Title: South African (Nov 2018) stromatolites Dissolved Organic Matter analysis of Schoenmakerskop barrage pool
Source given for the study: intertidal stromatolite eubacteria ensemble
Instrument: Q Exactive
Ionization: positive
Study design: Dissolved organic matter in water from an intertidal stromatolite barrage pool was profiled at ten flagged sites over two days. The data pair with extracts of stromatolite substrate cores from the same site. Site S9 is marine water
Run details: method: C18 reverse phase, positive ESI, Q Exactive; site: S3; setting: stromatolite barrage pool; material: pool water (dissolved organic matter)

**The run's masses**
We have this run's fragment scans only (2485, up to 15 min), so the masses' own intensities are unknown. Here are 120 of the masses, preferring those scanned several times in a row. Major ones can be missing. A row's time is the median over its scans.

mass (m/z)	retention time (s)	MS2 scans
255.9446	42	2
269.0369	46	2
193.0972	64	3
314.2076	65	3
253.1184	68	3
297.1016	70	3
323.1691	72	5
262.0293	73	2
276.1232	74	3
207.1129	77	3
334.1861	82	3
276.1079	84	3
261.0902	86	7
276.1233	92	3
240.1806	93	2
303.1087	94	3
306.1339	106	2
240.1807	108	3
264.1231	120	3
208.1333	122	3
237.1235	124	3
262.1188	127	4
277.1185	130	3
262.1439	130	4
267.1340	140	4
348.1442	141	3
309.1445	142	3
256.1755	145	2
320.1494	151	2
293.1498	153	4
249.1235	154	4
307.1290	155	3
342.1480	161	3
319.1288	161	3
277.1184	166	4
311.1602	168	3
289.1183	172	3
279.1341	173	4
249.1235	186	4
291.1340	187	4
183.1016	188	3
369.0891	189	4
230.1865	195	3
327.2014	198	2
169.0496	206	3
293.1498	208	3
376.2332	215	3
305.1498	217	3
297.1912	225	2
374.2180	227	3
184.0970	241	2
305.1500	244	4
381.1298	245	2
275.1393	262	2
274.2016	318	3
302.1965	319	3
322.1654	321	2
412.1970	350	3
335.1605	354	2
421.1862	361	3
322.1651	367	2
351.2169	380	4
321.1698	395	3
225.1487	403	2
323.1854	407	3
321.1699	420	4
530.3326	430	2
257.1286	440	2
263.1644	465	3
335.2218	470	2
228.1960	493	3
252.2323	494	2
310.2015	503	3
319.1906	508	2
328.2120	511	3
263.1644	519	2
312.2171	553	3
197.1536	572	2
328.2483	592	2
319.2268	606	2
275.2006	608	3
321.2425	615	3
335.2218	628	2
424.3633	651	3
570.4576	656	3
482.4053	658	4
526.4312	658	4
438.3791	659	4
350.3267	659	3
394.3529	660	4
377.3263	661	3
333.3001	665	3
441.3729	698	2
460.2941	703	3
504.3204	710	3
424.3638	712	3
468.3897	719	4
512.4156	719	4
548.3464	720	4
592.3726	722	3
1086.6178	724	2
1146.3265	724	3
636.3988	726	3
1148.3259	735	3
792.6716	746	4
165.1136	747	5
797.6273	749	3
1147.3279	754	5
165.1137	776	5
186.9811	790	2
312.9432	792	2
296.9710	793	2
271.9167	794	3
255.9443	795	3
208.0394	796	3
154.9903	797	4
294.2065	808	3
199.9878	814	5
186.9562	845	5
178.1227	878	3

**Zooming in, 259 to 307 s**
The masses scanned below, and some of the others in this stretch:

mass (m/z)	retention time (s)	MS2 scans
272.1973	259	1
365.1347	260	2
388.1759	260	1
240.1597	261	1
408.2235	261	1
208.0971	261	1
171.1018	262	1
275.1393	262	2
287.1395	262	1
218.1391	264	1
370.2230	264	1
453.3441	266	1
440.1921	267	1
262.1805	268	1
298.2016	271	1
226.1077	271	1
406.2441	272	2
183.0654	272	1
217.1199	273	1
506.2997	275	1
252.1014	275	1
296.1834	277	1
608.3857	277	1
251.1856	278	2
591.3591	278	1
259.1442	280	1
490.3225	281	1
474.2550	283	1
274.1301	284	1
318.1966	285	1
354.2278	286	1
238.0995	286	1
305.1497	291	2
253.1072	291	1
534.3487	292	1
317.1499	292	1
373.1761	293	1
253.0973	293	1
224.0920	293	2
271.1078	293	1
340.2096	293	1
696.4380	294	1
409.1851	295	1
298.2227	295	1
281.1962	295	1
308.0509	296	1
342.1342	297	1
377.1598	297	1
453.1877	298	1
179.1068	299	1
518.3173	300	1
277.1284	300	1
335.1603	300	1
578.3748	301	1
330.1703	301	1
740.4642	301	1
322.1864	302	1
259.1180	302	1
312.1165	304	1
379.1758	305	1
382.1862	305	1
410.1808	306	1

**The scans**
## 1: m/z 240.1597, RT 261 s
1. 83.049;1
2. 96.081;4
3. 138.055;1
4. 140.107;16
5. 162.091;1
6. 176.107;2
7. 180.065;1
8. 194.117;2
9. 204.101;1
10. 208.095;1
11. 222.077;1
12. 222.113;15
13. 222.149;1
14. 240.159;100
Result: Ion C13H22NO3+, likely [M+H]+ of C13H21NO3; structure open.
Peak formulas, by exact mass: 240.159 C13H22NO3+ (precursor); 222.149 C13H20NO2+; 194.117 C11H16NO2+; 176.107 C11H14NO+; 162.091 C10H12NO+; 140.107 C8H14NO+; 138.055 C7H8NO2+; 96.081 C6H10N+; 83.049 C5H7O+

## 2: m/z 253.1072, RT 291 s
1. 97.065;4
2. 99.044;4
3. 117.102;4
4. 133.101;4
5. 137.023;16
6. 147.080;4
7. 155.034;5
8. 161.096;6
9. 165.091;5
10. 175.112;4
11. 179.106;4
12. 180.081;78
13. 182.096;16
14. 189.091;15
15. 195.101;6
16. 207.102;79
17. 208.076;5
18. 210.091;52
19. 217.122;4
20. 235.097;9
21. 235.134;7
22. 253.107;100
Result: Ion C13H17O5+, likely [M+H]+ of C13H16O5; structure open.

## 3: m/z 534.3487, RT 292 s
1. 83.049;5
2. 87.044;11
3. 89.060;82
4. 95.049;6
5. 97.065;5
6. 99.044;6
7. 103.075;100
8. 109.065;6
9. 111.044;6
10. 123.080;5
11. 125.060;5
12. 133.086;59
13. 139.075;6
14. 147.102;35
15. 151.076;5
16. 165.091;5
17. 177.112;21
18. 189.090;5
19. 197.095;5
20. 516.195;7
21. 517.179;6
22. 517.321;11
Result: [M+NH4]+ of C23H48O12, probably COCCOCCOCCOCCOCCOCCOCCOCCOCCOCCOCCO. Likely class: Organooxygen compounds.
Peak formulas, by exact mass: 517.321 C23H49O12+; 197.095 C14H13O+; 189.090 C12H13O2+; 177.112 C8H17O4+; 165.091 C10H13O2+; 151.076 C9H11O2+; 147.102 C7H15O3+ (*CCOCCOCCOC); 139.075 C8H11O2+; 125.060 C7H9O2+; 111.044 C6H7O2+; 109.065 C7H9O+; 103.075 C5H11O2+ (*CCOCCOC); 99.044 C5H7O2+; 97.065 C6H9O+; 95.049 C6H7O+; 89.060 C4H9O2+; 87.044 C4H7O2+; 83.049 C5H7O+
Structure candidates for C23H48O12 [M+NH4]+, most likely first: 0.74 COCCOCCOCCOCCOCCOCCOCCOCCOCCOCCOCCO; 0.26 something else

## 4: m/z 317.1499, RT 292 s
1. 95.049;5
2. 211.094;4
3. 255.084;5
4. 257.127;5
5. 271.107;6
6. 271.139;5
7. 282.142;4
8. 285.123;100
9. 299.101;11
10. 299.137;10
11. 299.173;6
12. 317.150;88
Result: Ion C17H21N2O4+, likely [M+H]+ of C17H20N2O4; structure open.
Peak formulas, by exact mass: 317.150 C17H21N2O4+ (precursor); 285.123 C16H17N2O3+; 95.049 C6H7O+

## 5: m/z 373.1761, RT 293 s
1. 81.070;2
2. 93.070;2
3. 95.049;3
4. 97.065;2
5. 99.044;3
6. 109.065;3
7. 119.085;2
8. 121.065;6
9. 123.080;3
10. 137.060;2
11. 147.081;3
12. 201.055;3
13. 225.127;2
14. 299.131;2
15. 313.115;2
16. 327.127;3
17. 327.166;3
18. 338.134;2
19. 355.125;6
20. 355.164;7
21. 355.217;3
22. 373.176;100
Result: Ion C20H25N2O5+, likely [M+H]+ of C20H24N2O5; structure open.
Peak formulas, by exact mass: 373.176 C20H25N2O5+ (precursor); 225.127 C16H17O+; 201.055 C12H9O3+; 147.081 C10H11O+; 137.060 C8H9O2+; 121.065 C8H9O+; 119.085 C9H11+; 109.065 C7H9O+; 99.044 C5H7O2+; 97.065 C6H9O+; 95.049 C6H7O+; 93.070 C7H9+; 81.070 C6H9+
Structure candidates for C20H24N2O5 [M+H]+, most likely first: 0.06 Medroxalol, CC(CCc1ccc2c(c1)OCO2)NCC(O)c1ccc(O)c(C(N)=O)c1; 0.04 COc1ccccc1CCCNCC(O)c1ccc(O)c2c1OCC(=O)N2; 0.90 something else

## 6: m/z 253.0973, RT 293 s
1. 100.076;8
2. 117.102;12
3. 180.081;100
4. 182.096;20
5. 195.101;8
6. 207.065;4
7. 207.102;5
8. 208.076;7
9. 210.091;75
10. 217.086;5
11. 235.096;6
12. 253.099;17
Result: Tentatively Oxcarbazepine, NC(=O)N1c2ccccc2CC(=O)c2ccccc21 (C15H12N2O2, [M+H]+). Likely class: Benzazepines.
Peak formulas, by exact mass: 253.099 C15H13N2O2+ (precursor); 210.091 C14H12NO+; 208.076 C14H10NO+; 182.096 C13H12N+; 180.081 C13H10N+
Structure candidates for C15H12N2O2 [M+H]+, most likely first: 0.58 Oxcarbazepine, NC(=O)N1c2ccccc2CC(=O)c2ccccc21; 0.19 Carbamazepine-10,11-epoxide, NC(=O)N1c2ccccc2C2OC2c2ccccc21; 0.23 something else

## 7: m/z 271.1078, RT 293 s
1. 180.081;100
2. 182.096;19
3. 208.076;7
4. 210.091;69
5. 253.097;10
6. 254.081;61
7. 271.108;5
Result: [M+H]+ of 10,11-Dihydro-10,11-dihydroxycarbamazepine (C15H14N2O3); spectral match. c1cccc2c1N(C(N)=O)c1ccccc1C(O)C2O. Class: Benzazepines.
Peak formulas, by exact mass: 271.108 C15H15N2O3+ (precursor); 254.081 C15H12NO3+; 253.097 C15H13N2O2+; 210.091 C14H12NO+; 208.076 C14H10NO+; 182.096 C13H12N+; 180.081 C13H10N+

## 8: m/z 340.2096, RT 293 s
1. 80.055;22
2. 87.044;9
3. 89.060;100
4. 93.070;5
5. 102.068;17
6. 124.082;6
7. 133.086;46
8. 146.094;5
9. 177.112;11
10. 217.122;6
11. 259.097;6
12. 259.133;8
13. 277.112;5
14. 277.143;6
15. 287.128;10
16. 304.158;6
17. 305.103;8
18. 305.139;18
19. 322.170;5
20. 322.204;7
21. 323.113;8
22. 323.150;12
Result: Small ions: 89.060 C4H9O2+, 87.044 C4H7O2+. Commonly read as 89.060 (polyethylene glycol unit), though other structures fit.

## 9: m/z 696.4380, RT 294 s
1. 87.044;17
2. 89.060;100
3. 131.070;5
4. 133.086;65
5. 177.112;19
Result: [M+NH4]+ of C30H62O16, probably HO-PEG15-OH, OCCOCCOCCOCCOCCOCCOCCOCCOCCOCCOCCOCCOCCOCCOCCO. Likely class: Organooxygen compounds.
Peak formulas, by exact mass: 177.112 C8H17O4+ (*CCOCCOCCOCCO); 131.070 C6H11O3+; 89.060 C4H9O2+ (*CCOCCO); 87.044 C4H7O2+
Structure candidates for C30H62O16 [M+NH4]+, most likely first: 0.89 HO-PEG15-OH, OCCOCCOCCOCCOCCOCCOCCOCCOCCOCCOCCOCCOCCOCCOCCO; 0.11 something else

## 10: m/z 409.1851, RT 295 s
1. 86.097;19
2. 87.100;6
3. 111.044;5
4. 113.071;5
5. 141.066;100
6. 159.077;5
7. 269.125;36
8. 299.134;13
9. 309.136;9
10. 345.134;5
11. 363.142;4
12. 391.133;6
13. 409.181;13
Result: Small ions: 141.066 C6H9N2O2+, 113.071 C5H9N2O+, 86.097 C5H12N+. Commonly read as 86.097 (leucine or isoleucine immonium), though other structures fit.

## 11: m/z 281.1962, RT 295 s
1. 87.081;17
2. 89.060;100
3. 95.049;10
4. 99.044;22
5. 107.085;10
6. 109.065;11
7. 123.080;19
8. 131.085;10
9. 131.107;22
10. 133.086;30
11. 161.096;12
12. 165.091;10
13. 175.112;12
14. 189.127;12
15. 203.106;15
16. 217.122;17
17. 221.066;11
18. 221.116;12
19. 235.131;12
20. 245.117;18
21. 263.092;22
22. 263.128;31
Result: Ion C13H29O6+, likely [M+H]+ of C13H28O6; structure open.
Peak formulas, by exact mass: 165.091 C10H13O2+; 131.107 C7H15O2+; 131.085 C10H11+; 109.065 C7H9O+; 107.085 C8H11+; 99.044 C5H7O2+; 95.049 C6H7O+; 89.060 C4H9O2+; 87.081 C5H11O+
Structure candidates for C13H28O6 [M+H]+, most likely first: 0.21 2-[2-[2-[2-(2-propoxyethoxy)ethoxy]ethoxy]ethoxy]ethanol, CCCOCCOCCOCCOCCOCCO; 0.79 something else

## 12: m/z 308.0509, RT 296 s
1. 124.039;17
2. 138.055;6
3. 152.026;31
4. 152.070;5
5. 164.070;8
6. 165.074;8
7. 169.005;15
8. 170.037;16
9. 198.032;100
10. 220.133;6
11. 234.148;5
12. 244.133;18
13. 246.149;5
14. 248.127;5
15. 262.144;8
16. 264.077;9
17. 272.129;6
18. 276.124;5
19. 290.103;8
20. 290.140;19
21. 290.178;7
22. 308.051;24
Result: [M+H]+ of C15H14ClNO2S, probably Clopidogrel carboxylic acid, O=C(O)C(c1ccccc1Cl)N1CCc2sccc2C1. Likely class: Carboxylic acids and derivatives.
Peak formulas, by exact mass: 308.051 C15H15ClNO2S+ (precursor); 198.032 C9H9ClNO2+; 170.037 C8H9ClNO+; 169.005 C8H6ClO2+ (*C(C(=O)O)c1ccccc1Cl); 165.074 C10H13S+; 164.070 C9H10NO2+; 152.070 C8H10NO2+; 152.026 C8H7ClN+; 138.055 C7H8NO2+; 124.039 C6H6NO2+
Structure candidates for C15H14ClNO2S [M+H]+, most likely first: 0.82 Clopidogrel carboxylic acid, O=C(O)C(c1ccccc1Cl)N1CCc2sccc2C1; 0.18 something else

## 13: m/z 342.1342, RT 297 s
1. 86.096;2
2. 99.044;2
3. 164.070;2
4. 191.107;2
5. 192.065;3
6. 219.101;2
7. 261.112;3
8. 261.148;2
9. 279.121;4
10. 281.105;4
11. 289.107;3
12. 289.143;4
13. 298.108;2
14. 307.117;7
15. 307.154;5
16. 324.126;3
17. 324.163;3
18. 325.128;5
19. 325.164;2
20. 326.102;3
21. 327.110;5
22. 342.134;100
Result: Tentative composition C19H20NO5+.
Peak formulas, by exact mass: 342.134 C19H20NO5+ (precursor); 327.110 C18H17NO5+•; 326.102 C18H16NO5+; 298.108 C17H16NO4+; 289.107 C16H17O5+; 281.105 C17H15NO3+•; 261.112 C15H17O4+; 219.101 C13H15O3+; 192.065 C10H10NO3+; 191.107 C12H15O2+; 164.070 C9H10NO2+; 99.044 C5H7O2+; 86.096 C5H12N+

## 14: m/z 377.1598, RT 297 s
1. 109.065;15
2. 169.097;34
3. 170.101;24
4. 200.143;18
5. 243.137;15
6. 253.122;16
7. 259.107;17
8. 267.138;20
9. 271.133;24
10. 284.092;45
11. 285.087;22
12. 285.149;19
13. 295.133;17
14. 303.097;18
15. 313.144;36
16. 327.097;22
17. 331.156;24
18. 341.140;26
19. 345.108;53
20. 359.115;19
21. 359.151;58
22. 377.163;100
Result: Precursor loses CH2O2 + H2O to 313.144. Small ions: 169.097 C8H13N2O2+, 109.065 C7H9O+.

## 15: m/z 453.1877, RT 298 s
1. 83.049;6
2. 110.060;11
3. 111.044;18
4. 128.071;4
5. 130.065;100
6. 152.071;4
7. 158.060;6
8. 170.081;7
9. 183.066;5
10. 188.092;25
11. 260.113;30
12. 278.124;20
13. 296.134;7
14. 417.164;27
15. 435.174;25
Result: Ranked ion formulas (unconfirmed): C21H29N2O9+ 0.73. If right, neutral C21H28N2O9, [M+H]+. Under C21H29N2O9+: assigned ions: 417.164 C21H25N2O7+, 296.134 C11H22NO8+, 278.124 C11H20NO7+, 260.113 C11H18NO6+, 188.092 C8H14NO4+, 183.066 C9H11O4+, 170.081 C8H12NO3+, 158.060 C10H8NO+, 152.071 C8H10NO2+, 130.065 C9H8N+, 128.071 C6H10NO2+, 111.044 C6H7O2+, 110.060 C6H8NO+, 83.049 C5H7O+.

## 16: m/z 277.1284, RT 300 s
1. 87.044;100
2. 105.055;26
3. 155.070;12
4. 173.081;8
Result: Tentatively 3R-[3R-(3R-Hydroxybutyryloxy)-butyryloxy)buteric acid, CC(O)CC(=O)OC(C)CC(=O)OC(C)CC(=O)O (C12H20O7, [M+H]+).
Peak formulas, by exact mass: 173.081 C8H13O4+; 155.070 C8H11O3+; 105.055 C4H9O3+; 87.044 C4H7O2+
Structure candidates for C12H20O7 [M+H]+, most likely first: 0.54 3R-[3R-(3R-Hydroxybutyryloxy)-butyryloxy)buteric acid, CC(O)CC(=O)OC(C)CC(=O)OC(C)CC(=O)O; 0.46 something else

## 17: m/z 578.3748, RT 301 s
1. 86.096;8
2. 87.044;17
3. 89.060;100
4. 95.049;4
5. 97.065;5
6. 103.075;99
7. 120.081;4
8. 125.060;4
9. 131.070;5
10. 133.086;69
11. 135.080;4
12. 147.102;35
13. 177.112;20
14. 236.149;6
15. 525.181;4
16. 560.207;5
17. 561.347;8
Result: Ion C25H56NO13+, likely [M+NH4]+ of C25H52O13; structure open. Likely class: Organooxygen compounds.
Peak formulas, by exact mass: 561.347 C25H53O13+; 236.149 C10H22NO5+; 177.112 C8H17O4+; 147.102 C7H15O3+; 135.080 C9H11O+; 131.070 C6H11O3+; 125.060 C7H9O2+; 103.075 C5H11O2+; 97.065 C6H9O+; 95.049 C6H7O+; 89.060 C4H9O2+; 87.044 C4H7O2+

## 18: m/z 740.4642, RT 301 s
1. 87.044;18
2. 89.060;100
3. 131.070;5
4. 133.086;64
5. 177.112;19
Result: [M+NH4]+ of C32H66O17, probably HO-PEG16-OH, OCCOCCOCCOCCOCCOCCOCCOCCOCCOCCOCCOCCOCCOCCOCCOCCO. Likely class: Organooxygen compounds.
Peak formulas, by exact mass: 177.112 C8H17O4+ (*CCOCCOCCOCCO); 131.070 C6H11O3+; 89.060 C4H9O2+ (*CCOCCO); 87.044 C4H7O2+
Structure candidates for C32H66O17 [M+NH4]+, most likely first: 0.84 HO-PEG16-OH, OCCOCCOCCOCCOCCOCCOCCOCCOCCOCCOCCOCCOCCOCCOCCOCCO; 0.16 something else

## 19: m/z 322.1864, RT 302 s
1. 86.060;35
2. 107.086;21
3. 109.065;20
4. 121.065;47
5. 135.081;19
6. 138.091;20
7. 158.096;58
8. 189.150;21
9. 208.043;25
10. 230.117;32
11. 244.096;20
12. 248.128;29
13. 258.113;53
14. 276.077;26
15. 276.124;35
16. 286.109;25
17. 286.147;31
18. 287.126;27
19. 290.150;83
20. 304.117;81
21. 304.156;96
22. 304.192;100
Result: Tentative composition C14H28NO7+. This spectrum alone may not be enough to confirm it.

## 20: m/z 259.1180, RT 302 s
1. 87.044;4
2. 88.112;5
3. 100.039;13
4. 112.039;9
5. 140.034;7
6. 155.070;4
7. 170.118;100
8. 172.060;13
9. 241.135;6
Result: The ion is C12H19O6+. A better scan would help confirm this.

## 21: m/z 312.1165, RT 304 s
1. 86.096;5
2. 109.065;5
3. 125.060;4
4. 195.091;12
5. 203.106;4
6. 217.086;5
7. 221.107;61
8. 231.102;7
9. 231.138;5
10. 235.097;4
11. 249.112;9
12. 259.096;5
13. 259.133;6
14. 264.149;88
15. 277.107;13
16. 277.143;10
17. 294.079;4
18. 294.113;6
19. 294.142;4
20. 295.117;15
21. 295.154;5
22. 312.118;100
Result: Ranked ion formulas (unconfirmed): C17H18N3OS+ 0.36. Small ions: 109.065 C7H9O+, 86.096 C5H12N+.

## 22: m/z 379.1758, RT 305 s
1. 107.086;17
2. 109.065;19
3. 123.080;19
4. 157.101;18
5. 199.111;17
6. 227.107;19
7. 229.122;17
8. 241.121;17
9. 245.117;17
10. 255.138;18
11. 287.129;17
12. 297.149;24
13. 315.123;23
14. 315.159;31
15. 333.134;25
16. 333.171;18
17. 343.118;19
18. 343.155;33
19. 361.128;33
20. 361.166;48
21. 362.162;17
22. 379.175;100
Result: Ion C20H27O7+, likely [M+H]+ of C20H26O7; structure open.
Peak formulas, by exact mass: 379.175 C20H27O7+ (precursor); 343.155 C20H23O5+; 333.134 C18H21O6+; 315.159 C19H23O4+; 315.123 C18H19O5+; 297.149 C19H21O3+; 255.138 C17H19O2+; 245.117 C15H17O3+; 241.121 C16H17O2+; 229.122 C15H17O2+; 227.107 C15H15O2+; 199.111 C14H15O+; 157.101 C12H13+; 109.065 C7H9O+; 107.086 C8H11+

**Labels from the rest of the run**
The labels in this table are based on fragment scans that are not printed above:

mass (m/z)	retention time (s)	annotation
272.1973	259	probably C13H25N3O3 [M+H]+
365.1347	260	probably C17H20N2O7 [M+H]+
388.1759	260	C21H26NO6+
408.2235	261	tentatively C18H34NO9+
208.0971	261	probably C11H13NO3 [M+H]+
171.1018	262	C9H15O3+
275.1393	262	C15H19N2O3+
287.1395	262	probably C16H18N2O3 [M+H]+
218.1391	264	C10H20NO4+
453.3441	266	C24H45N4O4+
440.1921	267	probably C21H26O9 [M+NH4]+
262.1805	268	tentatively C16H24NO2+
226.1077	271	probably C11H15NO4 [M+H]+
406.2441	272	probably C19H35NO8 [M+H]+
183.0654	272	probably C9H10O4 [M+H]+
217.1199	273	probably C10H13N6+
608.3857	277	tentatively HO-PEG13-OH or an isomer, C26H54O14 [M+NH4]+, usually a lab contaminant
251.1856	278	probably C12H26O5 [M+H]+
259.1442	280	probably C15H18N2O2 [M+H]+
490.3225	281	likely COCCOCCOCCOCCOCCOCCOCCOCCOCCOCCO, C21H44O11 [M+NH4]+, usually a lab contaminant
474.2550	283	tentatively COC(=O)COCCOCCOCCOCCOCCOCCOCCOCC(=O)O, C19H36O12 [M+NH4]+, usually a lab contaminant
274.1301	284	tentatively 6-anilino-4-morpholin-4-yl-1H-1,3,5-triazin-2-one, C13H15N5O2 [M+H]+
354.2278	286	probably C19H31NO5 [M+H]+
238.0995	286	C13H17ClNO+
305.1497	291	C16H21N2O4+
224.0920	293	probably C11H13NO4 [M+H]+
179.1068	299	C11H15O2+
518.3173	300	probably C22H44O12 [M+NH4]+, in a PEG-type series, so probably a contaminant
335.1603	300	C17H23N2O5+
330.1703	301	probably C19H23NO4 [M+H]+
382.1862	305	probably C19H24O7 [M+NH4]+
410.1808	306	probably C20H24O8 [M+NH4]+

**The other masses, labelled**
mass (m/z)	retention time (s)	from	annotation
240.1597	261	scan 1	probably C13H21NO3 [M+H]+
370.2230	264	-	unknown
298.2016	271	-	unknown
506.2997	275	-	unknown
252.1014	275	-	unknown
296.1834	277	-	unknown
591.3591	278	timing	probably [M+H]+ of the molecule that gives 608.3857 (tentatively HO-PEG13-OH or an isomer), usually a lab contaminant
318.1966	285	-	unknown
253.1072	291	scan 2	probably C13H16O5 [M+H]+
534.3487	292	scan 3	likely COCCOCCOCCOCCOCCOCCOCCOCCOCCOCCOCCO, C23H48O12 [M+NH4]+, usually a lab contaminant
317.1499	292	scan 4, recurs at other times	probably C17H20N2O4 [M+H]+ (perhaps background, or a peak's tail)
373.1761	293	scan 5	probably C20H24N2O5 [M+H]+
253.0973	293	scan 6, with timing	tentatively Oxcarbazepine, C15H12N2O2 [M+H]+, though it may just be [M+H-H2O]+ of the molecule that gives 271.1078 (putatively 10,11-Dihydro-10,11-dihydroxycarbamazepine)
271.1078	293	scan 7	putatively 10,11-Dihydro-10,11-dihydroxycarbamazepine, C15H14N2O3 [M+H]+
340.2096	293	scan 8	unknown
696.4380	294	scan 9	likely HO-PEG15-OH, C30H62O16 [M+NH4]+, usually a lab contaminant
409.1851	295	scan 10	unknown
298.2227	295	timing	probably [M+NH4]+ of the molecule that gives 281.1962 (C13H28O6)
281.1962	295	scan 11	probably C13H28O6 [M+H]+
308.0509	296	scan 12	likely Clopidogrel carboxylic acid, C15H14ClNO2S [M+H]+
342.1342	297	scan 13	tentatively C19H20NO5+
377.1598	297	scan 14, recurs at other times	unknown (perhaps background, or a peak's tail)
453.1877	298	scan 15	unknown
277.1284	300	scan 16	tentatively 3R-[3R-(3R-Hydroxybutyryloxy)-butyryloxy)buteric acid, C12H20O7 [M+H]+
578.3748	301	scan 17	probably C25H52O13 [M+NH4]+, in a PEG-type series, so probably a contaminant
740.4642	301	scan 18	likely HO-PEG16-OH, C32H66O17 [M+NH4]+, usually a lab contaminant
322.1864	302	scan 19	tentatively C14H28NO7+
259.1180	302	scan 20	probably C12H19O6+
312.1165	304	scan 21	unknown
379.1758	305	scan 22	probably C20H26O7 [M+H]+

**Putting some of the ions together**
- At 277 s, 2 masses probably come from one molecule, tentatively HO-PEG13-OH or an isomer (C26H54O14), usually a lab contaminant: 608.3857 [M+NH4]+ and 591.3591 [M+H]+.
- At 295 s, 2 masses probably come from one molecule, C13H28O6: 281.1962 [M+H]+ and 298.2227 [M+NH4]+.